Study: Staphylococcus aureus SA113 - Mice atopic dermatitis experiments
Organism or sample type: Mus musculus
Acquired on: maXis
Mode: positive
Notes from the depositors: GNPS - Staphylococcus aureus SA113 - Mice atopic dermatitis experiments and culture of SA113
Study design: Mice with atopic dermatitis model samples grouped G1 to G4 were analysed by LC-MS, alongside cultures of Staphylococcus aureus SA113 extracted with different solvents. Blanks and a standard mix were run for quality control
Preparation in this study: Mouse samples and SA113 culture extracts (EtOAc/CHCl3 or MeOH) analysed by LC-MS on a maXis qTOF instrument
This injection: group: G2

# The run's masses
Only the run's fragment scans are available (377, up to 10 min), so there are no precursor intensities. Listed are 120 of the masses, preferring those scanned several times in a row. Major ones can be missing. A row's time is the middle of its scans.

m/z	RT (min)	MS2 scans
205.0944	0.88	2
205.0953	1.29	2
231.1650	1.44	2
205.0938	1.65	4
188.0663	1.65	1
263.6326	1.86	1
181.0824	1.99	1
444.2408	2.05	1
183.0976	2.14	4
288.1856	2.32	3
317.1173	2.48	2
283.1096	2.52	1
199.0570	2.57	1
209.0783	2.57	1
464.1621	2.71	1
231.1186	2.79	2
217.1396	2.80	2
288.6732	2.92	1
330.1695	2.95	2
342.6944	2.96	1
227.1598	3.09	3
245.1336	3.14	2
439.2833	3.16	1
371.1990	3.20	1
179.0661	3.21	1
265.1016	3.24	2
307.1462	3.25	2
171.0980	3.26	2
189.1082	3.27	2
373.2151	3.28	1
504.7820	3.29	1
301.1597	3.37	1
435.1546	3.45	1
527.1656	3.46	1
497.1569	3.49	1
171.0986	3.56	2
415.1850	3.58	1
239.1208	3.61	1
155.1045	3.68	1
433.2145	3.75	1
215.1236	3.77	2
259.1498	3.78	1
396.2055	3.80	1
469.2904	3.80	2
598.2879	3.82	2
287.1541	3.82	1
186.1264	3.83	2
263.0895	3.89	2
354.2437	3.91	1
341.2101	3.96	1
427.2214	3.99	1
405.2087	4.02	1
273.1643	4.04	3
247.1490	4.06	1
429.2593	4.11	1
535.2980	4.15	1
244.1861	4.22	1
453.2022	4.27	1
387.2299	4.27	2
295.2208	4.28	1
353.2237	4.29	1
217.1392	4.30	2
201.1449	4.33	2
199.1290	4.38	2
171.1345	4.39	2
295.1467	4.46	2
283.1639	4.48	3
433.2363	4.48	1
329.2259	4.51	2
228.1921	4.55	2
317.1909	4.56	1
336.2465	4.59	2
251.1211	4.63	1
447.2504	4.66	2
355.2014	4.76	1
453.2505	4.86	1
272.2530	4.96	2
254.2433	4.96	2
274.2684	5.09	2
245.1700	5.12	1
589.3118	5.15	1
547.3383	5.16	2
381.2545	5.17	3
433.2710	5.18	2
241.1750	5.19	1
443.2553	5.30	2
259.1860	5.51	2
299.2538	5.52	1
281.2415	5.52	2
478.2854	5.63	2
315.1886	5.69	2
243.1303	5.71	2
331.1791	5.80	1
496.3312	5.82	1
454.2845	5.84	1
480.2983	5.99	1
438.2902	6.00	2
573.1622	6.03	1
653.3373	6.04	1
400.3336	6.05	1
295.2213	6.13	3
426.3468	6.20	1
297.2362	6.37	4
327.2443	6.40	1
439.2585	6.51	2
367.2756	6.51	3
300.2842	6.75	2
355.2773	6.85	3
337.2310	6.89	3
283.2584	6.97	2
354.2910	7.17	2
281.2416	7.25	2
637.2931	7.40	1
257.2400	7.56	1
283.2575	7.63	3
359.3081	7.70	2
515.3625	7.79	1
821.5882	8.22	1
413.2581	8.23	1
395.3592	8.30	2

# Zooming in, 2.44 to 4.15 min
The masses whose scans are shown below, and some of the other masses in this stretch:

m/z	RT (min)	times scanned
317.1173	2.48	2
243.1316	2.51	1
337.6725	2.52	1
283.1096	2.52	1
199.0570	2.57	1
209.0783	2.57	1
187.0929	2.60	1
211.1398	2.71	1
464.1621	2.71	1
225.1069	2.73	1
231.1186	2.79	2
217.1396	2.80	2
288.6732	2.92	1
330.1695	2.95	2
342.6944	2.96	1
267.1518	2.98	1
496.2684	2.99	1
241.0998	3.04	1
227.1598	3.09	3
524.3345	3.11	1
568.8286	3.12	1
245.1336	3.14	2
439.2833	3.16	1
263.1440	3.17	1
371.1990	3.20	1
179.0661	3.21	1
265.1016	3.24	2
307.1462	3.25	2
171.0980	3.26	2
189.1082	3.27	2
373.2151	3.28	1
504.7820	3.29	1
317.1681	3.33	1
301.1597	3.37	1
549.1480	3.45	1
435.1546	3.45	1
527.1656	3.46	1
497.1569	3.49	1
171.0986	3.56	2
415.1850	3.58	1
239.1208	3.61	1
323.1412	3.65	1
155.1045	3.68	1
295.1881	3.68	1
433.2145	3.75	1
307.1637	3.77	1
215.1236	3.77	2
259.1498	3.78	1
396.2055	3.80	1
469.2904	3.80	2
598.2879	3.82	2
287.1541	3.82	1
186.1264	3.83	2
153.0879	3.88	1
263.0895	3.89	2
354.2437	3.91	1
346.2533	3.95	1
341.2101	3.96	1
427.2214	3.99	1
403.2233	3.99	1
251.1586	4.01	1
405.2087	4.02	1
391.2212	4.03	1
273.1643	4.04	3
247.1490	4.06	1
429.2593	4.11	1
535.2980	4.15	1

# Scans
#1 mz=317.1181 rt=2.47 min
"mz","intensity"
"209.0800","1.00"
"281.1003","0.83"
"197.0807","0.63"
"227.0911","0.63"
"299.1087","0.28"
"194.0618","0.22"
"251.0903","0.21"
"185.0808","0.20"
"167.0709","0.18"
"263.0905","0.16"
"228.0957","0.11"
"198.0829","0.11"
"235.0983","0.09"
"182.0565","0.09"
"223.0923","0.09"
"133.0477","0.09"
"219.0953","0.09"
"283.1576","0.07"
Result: C14H21O8+; most likely C14H20O8 as [M+H]+. No structure assigned.
Peak formulas, by exact mass: 167.0709 = C9H11O3+ | 185.0808 = C9H13O4+ | 197.0807 = C10H13O4+ | 209.0800 = C11H13O4+ | 227.0911 = C11H15O5+ loss of C3H6O3 | 235.0983 = C13H15O4+ | 251.0903 = C13H15O5+ | 263.0905 = C14H15O5+ loss of 3 H2O | 281.1003 = C14H17O6+ loss of 2 H2O

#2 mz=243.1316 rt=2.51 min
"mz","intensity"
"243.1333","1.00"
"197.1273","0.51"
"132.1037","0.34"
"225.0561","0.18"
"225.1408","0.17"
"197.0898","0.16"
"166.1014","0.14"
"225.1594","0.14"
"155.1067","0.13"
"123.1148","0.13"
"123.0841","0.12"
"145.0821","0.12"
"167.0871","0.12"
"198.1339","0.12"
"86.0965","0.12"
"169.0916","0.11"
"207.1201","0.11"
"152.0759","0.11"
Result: The ion is C11H19N2O4+. A better scan would help confirm this.

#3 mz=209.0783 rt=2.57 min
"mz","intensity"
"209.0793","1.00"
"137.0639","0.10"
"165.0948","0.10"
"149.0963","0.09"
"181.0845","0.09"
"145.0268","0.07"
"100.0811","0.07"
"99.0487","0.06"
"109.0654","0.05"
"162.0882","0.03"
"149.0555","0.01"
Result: The ion is C9H14NaO4+. This ion alone may not settle the call.

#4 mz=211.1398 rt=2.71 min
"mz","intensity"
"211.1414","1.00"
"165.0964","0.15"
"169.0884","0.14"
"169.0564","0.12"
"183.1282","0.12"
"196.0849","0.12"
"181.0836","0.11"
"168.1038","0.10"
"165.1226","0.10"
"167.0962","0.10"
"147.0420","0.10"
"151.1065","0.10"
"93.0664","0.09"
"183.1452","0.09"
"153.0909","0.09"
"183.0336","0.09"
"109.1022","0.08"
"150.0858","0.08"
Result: Low-mass fragments fit 165.1226 C6H17N2O3+, 151.1065 C5H15N2O3+.

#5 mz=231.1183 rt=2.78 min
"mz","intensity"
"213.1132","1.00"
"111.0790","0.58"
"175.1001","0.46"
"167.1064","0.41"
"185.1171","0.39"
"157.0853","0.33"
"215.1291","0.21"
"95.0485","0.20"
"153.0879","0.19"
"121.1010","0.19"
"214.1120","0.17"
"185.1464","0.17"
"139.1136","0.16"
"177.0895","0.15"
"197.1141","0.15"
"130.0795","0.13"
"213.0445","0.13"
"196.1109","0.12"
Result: Losses from the precursor: 3 H2O to 177.0895. Low-mass fragments fit 139.1136 C9H15O+.

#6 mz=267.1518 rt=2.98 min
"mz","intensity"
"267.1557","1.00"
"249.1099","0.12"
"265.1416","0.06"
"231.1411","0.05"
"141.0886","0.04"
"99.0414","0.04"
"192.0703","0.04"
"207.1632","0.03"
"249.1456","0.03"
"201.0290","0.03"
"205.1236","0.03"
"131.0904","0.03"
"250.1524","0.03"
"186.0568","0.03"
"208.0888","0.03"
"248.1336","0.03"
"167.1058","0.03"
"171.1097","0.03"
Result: Tentative composition C13H24NaO4+. A better scan would help confirm this.

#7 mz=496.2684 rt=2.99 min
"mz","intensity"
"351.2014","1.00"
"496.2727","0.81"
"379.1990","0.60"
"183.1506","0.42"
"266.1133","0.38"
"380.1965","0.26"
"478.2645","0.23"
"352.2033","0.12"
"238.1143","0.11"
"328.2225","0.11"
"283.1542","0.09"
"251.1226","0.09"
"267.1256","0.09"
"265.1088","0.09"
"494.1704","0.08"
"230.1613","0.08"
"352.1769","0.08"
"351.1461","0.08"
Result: C23H38N5O7+; most likely C23H37N5O7 as [M+H]+. No structure assigned. Class: Polypeptides. A better scan would help confirm this.
Peak formulas, by exact mass: 183.1506 = C10H19N2O+ | 230.1613 = C9H20N5O2+ | 238.1143 = C6H16N5O5+ | 266.1133 = C12H16N3O4+ | 283.1542 = C15H23O5+ | 351.1461 = C18H23O7+ | 351.2014 = C17H27N4O4+ | 352.1769 = C18H26NO6+ | 379.1990 = C18H27N4O5+ | 478.2645 = C23H36N5O6+ loss of H2O | 496.2727 = C23H38N5O7+ precursor
Chance of each structure for C23H37N5O7 [M+H]+: 12% CCC(C)C(NC(=O)C1CCCN1C(=O)CNC(=O)C1CCC(=O)N1)C(=O)NC(C(=O)O)C(C)C (in silico) | 3% CC(C)CC(NC(=O)C1CCCN1C(=O)CNC(=O)C1CCC(=O)N1)C(=O)NC(C(=O)O)C(C)C (in silico) | 85% other

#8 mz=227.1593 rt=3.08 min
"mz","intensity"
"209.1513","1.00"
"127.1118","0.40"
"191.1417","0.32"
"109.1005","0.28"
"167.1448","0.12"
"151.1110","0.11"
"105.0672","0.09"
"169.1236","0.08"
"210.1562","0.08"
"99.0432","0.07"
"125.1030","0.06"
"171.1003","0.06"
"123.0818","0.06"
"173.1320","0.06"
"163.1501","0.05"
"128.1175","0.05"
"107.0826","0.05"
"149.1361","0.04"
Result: Tentative formulas, best first: C11H24NaO3+, score 0.15. Losses from the precursor: H2O to 209.1513, 2 H2O to 191.1417. Low-mass fragments fit 163.1501 C12H19+.

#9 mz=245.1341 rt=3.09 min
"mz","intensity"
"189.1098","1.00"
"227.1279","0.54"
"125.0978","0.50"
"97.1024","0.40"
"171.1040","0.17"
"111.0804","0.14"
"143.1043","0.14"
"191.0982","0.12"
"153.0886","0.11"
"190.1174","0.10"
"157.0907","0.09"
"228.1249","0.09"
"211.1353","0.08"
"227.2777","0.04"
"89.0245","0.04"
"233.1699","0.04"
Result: Low-mass fragments fit 125.0978 C8H13O+, 97.1024 C7H13+.

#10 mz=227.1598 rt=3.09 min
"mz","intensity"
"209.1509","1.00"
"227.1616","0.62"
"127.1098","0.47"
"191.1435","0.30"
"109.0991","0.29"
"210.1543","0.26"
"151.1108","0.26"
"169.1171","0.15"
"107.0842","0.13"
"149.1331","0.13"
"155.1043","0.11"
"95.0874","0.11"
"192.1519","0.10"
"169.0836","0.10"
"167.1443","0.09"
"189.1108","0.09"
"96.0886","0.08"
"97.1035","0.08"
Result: Losses from the precursor: H2O to 209.1509. Low-mass fragments fit 149.1331 C11H17+, 95.0874 C7H11+.

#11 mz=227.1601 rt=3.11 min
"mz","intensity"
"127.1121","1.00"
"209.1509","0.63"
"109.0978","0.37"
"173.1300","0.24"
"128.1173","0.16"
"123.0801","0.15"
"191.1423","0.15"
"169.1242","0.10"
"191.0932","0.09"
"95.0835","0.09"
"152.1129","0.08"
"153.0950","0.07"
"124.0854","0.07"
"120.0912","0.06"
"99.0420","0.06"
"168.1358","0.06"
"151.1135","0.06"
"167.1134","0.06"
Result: C13H23O3+; most likely C13H22O3 as [M+H]+. No structure assigned.

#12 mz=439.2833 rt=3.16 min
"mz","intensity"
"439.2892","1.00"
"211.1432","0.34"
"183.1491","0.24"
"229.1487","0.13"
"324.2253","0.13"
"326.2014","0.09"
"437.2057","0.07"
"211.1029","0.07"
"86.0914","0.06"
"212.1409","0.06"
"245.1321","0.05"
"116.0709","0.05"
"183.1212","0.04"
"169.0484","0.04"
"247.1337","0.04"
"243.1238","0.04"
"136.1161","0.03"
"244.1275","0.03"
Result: Low-mass fragments fit 116.0709 C5H10NO2+.

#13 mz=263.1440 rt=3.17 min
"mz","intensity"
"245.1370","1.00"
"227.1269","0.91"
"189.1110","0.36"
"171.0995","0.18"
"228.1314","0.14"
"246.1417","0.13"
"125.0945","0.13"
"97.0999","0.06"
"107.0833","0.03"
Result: C12H23O6+; most likely C12H22O6 as [M+H]+. No structure assigned.
Peak formulas, by exact mass: 97.0999 = C7H13+ | 189.1110 = C9H17O4+ loss of C3H6O2 | 227.1269 = C12H19O4+ loss of 2 H2O | 245.1370 = C12H21O5+ loss of H2O

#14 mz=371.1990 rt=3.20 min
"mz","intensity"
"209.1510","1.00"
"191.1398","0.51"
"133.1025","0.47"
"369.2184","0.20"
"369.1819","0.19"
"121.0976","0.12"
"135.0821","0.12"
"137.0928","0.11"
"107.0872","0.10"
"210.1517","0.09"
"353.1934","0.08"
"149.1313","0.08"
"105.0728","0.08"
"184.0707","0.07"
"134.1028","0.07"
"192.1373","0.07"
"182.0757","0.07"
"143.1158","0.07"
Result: Losses from the precursor: C6H10O5 to 209.1510, C6H12O6 to 191.1398. Low-mass fragments fit 107.0872 C8H11+.

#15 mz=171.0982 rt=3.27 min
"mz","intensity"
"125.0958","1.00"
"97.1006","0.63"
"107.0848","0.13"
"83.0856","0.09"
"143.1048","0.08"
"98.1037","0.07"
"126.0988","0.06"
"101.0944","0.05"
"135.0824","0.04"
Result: Losses from the precursor: CH2O2 + H2O to 107.0848.

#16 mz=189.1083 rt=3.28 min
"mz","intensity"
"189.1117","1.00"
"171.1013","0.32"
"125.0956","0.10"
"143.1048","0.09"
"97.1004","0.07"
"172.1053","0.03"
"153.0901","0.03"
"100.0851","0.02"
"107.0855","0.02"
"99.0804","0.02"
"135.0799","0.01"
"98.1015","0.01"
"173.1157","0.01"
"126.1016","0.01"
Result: Losses from the precursor: CH2O2 to 143.1048.

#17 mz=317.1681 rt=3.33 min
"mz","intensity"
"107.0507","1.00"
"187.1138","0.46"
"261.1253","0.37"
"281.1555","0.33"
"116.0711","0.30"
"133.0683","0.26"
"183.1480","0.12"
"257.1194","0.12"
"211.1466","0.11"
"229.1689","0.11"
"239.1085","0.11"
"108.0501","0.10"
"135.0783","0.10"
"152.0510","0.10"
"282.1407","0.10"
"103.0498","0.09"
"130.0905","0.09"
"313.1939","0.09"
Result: Tentative formulas, best first: C14H25N2O6+, score 0.16. Low-mass fragments fit 116.0711 C5H10NO2+.

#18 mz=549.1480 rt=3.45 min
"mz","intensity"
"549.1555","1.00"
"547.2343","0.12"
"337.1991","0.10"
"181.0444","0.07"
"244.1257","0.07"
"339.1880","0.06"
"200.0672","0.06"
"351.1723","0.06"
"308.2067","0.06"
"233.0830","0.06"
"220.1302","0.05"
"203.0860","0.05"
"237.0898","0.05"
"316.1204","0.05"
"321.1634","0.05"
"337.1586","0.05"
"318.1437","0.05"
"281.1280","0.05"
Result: The ion is C24H30NaO13+. This ion alone may not settle the call.

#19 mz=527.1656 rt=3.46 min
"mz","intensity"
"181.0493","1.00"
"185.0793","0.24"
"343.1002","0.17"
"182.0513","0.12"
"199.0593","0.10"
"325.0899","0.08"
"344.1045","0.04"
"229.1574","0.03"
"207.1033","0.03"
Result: [M+H]+ of C24H30O13; a weak lead is COc1cc(C(=O)OCC2OC(Oc3cc(OC)c(OC)c(OC)c3)C(O)C(O)C2O)cc(OC)c1O or something close to it. Class: Tannins.
Peak formulas, by exact mass: 181.0493 = C9H9O4+ | 199.0593 = C9H11O5+ | 325.0899 = C15H17O8+ | 343.1002 = C15H19O9+
Chance of each structure for C24H30O13 [M+H]+: 12% COc1cc(C(=O)OCC2OC(Oc3cc(OC)c(OC)c(OC)c3)C(O)C(O)C2O)cc(OC)c1O | 4% COc1cc(OC)c(OC2OC(COC(=O)c3cc(OC)c(O)c(OC)c3)C(O)C(O)C2O)c(OC)c1 (in silico) | 84% other

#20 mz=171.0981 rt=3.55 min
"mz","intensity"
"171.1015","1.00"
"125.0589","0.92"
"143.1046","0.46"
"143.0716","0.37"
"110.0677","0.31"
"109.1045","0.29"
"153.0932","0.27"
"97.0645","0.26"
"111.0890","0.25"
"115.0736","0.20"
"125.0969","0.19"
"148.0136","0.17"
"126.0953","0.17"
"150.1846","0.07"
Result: Losses from the precursor: CO to 143.1046, C2H6O to 125.0589.

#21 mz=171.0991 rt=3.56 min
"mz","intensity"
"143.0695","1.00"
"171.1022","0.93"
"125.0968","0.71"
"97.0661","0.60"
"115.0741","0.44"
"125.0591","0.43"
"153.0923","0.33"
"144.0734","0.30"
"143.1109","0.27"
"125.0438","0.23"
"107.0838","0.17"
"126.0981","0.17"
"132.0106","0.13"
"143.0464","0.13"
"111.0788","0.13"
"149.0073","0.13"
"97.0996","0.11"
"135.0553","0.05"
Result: Tentative composition C9H15O3+.
Peak formulas, by exact mass: 97.0661 = C6H9O+ loss of C3H6O2 | 115.0741 = C6H11O2+ loss of C3H4O | 125.0591 = C7H9O2+ loss of C2H6O | 125.0968 = C8H13O+ loss of CH2O2 | 143.0695 = C7H11O3+ loss of C2H4 | 153.0923 = C9H13O2+ loss of H2O | 171.1022 = C9H15O3+ precursor

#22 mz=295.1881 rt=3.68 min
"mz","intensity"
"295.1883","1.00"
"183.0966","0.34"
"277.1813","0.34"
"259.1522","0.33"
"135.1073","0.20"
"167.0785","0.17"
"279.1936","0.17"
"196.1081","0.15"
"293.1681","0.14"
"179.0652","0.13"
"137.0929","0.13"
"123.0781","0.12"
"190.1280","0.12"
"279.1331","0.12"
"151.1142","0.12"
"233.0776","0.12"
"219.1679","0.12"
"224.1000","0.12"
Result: Losses from the precursor: H2O to 277.1813.

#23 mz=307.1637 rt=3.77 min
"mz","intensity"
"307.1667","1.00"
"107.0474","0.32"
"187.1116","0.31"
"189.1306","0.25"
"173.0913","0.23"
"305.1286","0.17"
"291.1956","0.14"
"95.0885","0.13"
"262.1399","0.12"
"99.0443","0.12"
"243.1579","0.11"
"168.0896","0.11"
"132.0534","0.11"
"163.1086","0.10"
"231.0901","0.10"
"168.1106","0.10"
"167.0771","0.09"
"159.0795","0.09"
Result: Tentative composition C16H23N2O4+. This ion alone may not settle the call.

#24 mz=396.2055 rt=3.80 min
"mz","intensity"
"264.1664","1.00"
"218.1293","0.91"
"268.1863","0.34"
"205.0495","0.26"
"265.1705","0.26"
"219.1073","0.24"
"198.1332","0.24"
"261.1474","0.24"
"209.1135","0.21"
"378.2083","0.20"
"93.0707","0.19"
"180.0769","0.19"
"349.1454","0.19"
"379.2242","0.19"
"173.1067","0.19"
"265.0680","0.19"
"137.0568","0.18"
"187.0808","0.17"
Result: Losses from the precursor: C5H8O4 to 264.1664. Low-mass fragments fit 93.0707 C7H9+.

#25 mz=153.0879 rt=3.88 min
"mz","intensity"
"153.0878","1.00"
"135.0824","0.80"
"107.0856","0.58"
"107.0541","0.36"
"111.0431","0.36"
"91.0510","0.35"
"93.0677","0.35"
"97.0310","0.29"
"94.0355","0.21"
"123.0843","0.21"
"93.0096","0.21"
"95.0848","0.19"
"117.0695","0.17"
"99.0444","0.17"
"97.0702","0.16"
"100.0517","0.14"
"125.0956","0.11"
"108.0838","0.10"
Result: The ion is C7H14NaO2+. This ion alone may not settle the call.

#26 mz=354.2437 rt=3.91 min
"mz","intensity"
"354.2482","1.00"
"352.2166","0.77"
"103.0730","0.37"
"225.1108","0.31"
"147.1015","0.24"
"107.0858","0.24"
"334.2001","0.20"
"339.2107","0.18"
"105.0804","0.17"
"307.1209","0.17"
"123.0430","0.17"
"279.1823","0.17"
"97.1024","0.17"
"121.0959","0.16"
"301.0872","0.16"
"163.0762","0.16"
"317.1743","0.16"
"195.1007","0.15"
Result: Low-mass fragments fit 121.0959 C4H13N2O2+, 97.1024 C7H13+.

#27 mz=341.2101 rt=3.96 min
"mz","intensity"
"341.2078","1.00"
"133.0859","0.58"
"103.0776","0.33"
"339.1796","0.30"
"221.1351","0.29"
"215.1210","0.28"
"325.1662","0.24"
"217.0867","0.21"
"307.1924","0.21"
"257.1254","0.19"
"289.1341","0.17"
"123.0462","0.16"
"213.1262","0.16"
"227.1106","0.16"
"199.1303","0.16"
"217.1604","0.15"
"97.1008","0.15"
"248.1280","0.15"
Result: Low-mass fragments fit 97.1008 C7H13+.

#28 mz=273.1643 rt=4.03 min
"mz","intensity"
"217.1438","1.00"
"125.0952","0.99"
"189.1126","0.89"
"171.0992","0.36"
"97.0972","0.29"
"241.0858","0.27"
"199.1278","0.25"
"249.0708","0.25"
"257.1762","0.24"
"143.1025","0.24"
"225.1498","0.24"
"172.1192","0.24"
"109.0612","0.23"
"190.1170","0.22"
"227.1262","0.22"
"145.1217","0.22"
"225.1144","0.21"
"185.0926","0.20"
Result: Losses from the precursor: C2H6O to 227.1262.

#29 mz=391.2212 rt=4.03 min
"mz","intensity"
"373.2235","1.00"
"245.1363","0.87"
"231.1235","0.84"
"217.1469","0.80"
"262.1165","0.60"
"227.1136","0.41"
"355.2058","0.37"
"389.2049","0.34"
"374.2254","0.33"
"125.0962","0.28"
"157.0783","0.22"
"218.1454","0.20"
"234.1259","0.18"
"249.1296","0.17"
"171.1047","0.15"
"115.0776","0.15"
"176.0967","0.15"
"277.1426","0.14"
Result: Losses from the precursor: 2 H2O to 355.2058.

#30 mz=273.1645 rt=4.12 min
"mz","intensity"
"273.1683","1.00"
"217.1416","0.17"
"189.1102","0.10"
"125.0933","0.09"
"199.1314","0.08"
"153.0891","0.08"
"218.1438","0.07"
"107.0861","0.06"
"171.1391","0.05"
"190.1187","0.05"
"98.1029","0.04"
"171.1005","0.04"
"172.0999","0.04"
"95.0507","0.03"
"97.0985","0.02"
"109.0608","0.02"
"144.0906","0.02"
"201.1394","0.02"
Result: Low-mass fragments fit 107.0861 C8H11+, 95.0507 C6H7O+.

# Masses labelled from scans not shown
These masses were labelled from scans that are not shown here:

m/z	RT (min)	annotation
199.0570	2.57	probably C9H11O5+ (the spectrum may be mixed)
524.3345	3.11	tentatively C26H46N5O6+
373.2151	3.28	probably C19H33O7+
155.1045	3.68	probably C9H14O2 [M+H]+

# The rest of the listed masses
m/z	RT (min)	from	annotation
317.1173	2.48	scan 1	probably C14H20O8 [M+H]+
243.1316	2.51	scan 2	probably C11H19N2O4+
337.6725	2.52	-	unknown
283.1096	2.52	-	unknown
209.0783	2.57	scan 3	probably C9H14NaO4+
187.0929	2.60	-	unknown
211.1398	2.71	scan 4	unknown
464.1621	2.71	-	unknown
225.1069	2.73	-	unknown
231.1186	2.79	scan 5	unknown
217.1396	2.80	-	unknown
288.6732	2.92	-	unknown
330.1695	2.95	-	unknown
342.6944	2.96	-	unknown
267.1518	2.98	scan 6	tentatively C13H24NaO4+
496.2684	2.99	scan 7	probably C23H37N5O7 [M+H]+
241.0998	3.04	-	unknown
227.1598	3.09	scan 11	probably C13H22O3 [M+H]+
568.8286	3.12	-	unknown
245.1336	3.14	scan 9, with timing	probably [M+H-H2O]+ of the molecule that gives 263.1440 (C12H22O6)
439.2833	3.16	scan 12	unknown
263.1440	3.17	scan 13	probably C12H22O6 [M+H]+
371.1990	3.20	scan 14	unknown
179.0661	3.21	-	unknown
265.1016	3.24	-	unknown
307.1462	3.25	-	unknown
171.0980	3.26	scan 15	unknown
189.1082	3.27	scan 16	unknown
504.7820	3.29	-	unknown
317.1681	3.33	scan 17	unknown
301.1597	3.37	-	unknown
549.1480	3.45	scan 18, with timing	probably [M+Na]+ of the molecule that gives 527.1656 (C24H30O13)
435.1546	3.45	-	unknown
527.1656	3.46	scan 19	tentatively COc1cc(C(=O)OCC2OC(Oc3cc(OC)c(OC)c(OC)c3)C(O)C(O)C2O)cc(OC)c1O or an isomer, C24H30O13 [M+H]+
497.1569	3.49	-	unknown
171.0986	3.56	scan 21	tentatively C9H15O3+
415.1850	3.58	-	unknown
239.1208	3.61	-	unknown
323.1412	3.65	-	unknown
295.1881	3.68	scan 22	unknown
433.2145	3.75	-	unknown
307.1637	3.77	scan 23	tentatively C16H23N2O4+
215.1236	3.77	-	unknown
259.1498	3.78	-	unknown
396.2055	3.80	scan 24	unknown
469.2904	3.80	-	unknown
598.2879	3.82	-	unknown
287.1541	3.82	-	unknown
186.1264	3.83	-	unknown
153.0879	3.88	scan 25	probably C7H14NaO2+
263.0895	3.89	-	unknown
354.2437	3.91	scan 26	unknown
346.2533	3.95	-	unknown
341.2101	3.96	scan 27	unknown
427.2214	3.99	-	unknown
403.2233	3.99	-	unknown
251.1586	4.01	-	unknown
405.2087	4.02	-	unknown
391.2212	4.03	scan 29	unknown
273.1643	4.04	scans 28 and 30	unknown
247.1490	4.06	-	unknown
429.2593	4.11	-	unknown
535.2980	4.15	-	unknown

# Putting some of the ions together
- At 3.17 min, 2 masses probably come from one molecule, C12H22O6: 263.1440 [M+H]+ and 245.1336 [M+H-H2O]+.
- At 3.46 min, 2 masses probably come from one molecule, tentatively COc1cc(C(=O)OCC2OC(Oc3cc(OC)c(OC)c(OC)c3)C(O)C(O)C2O)cc(OC)c1O or an isomer (C24H30O13): 527.1656 [M+H]+ and 549.1480 [M+Na]+.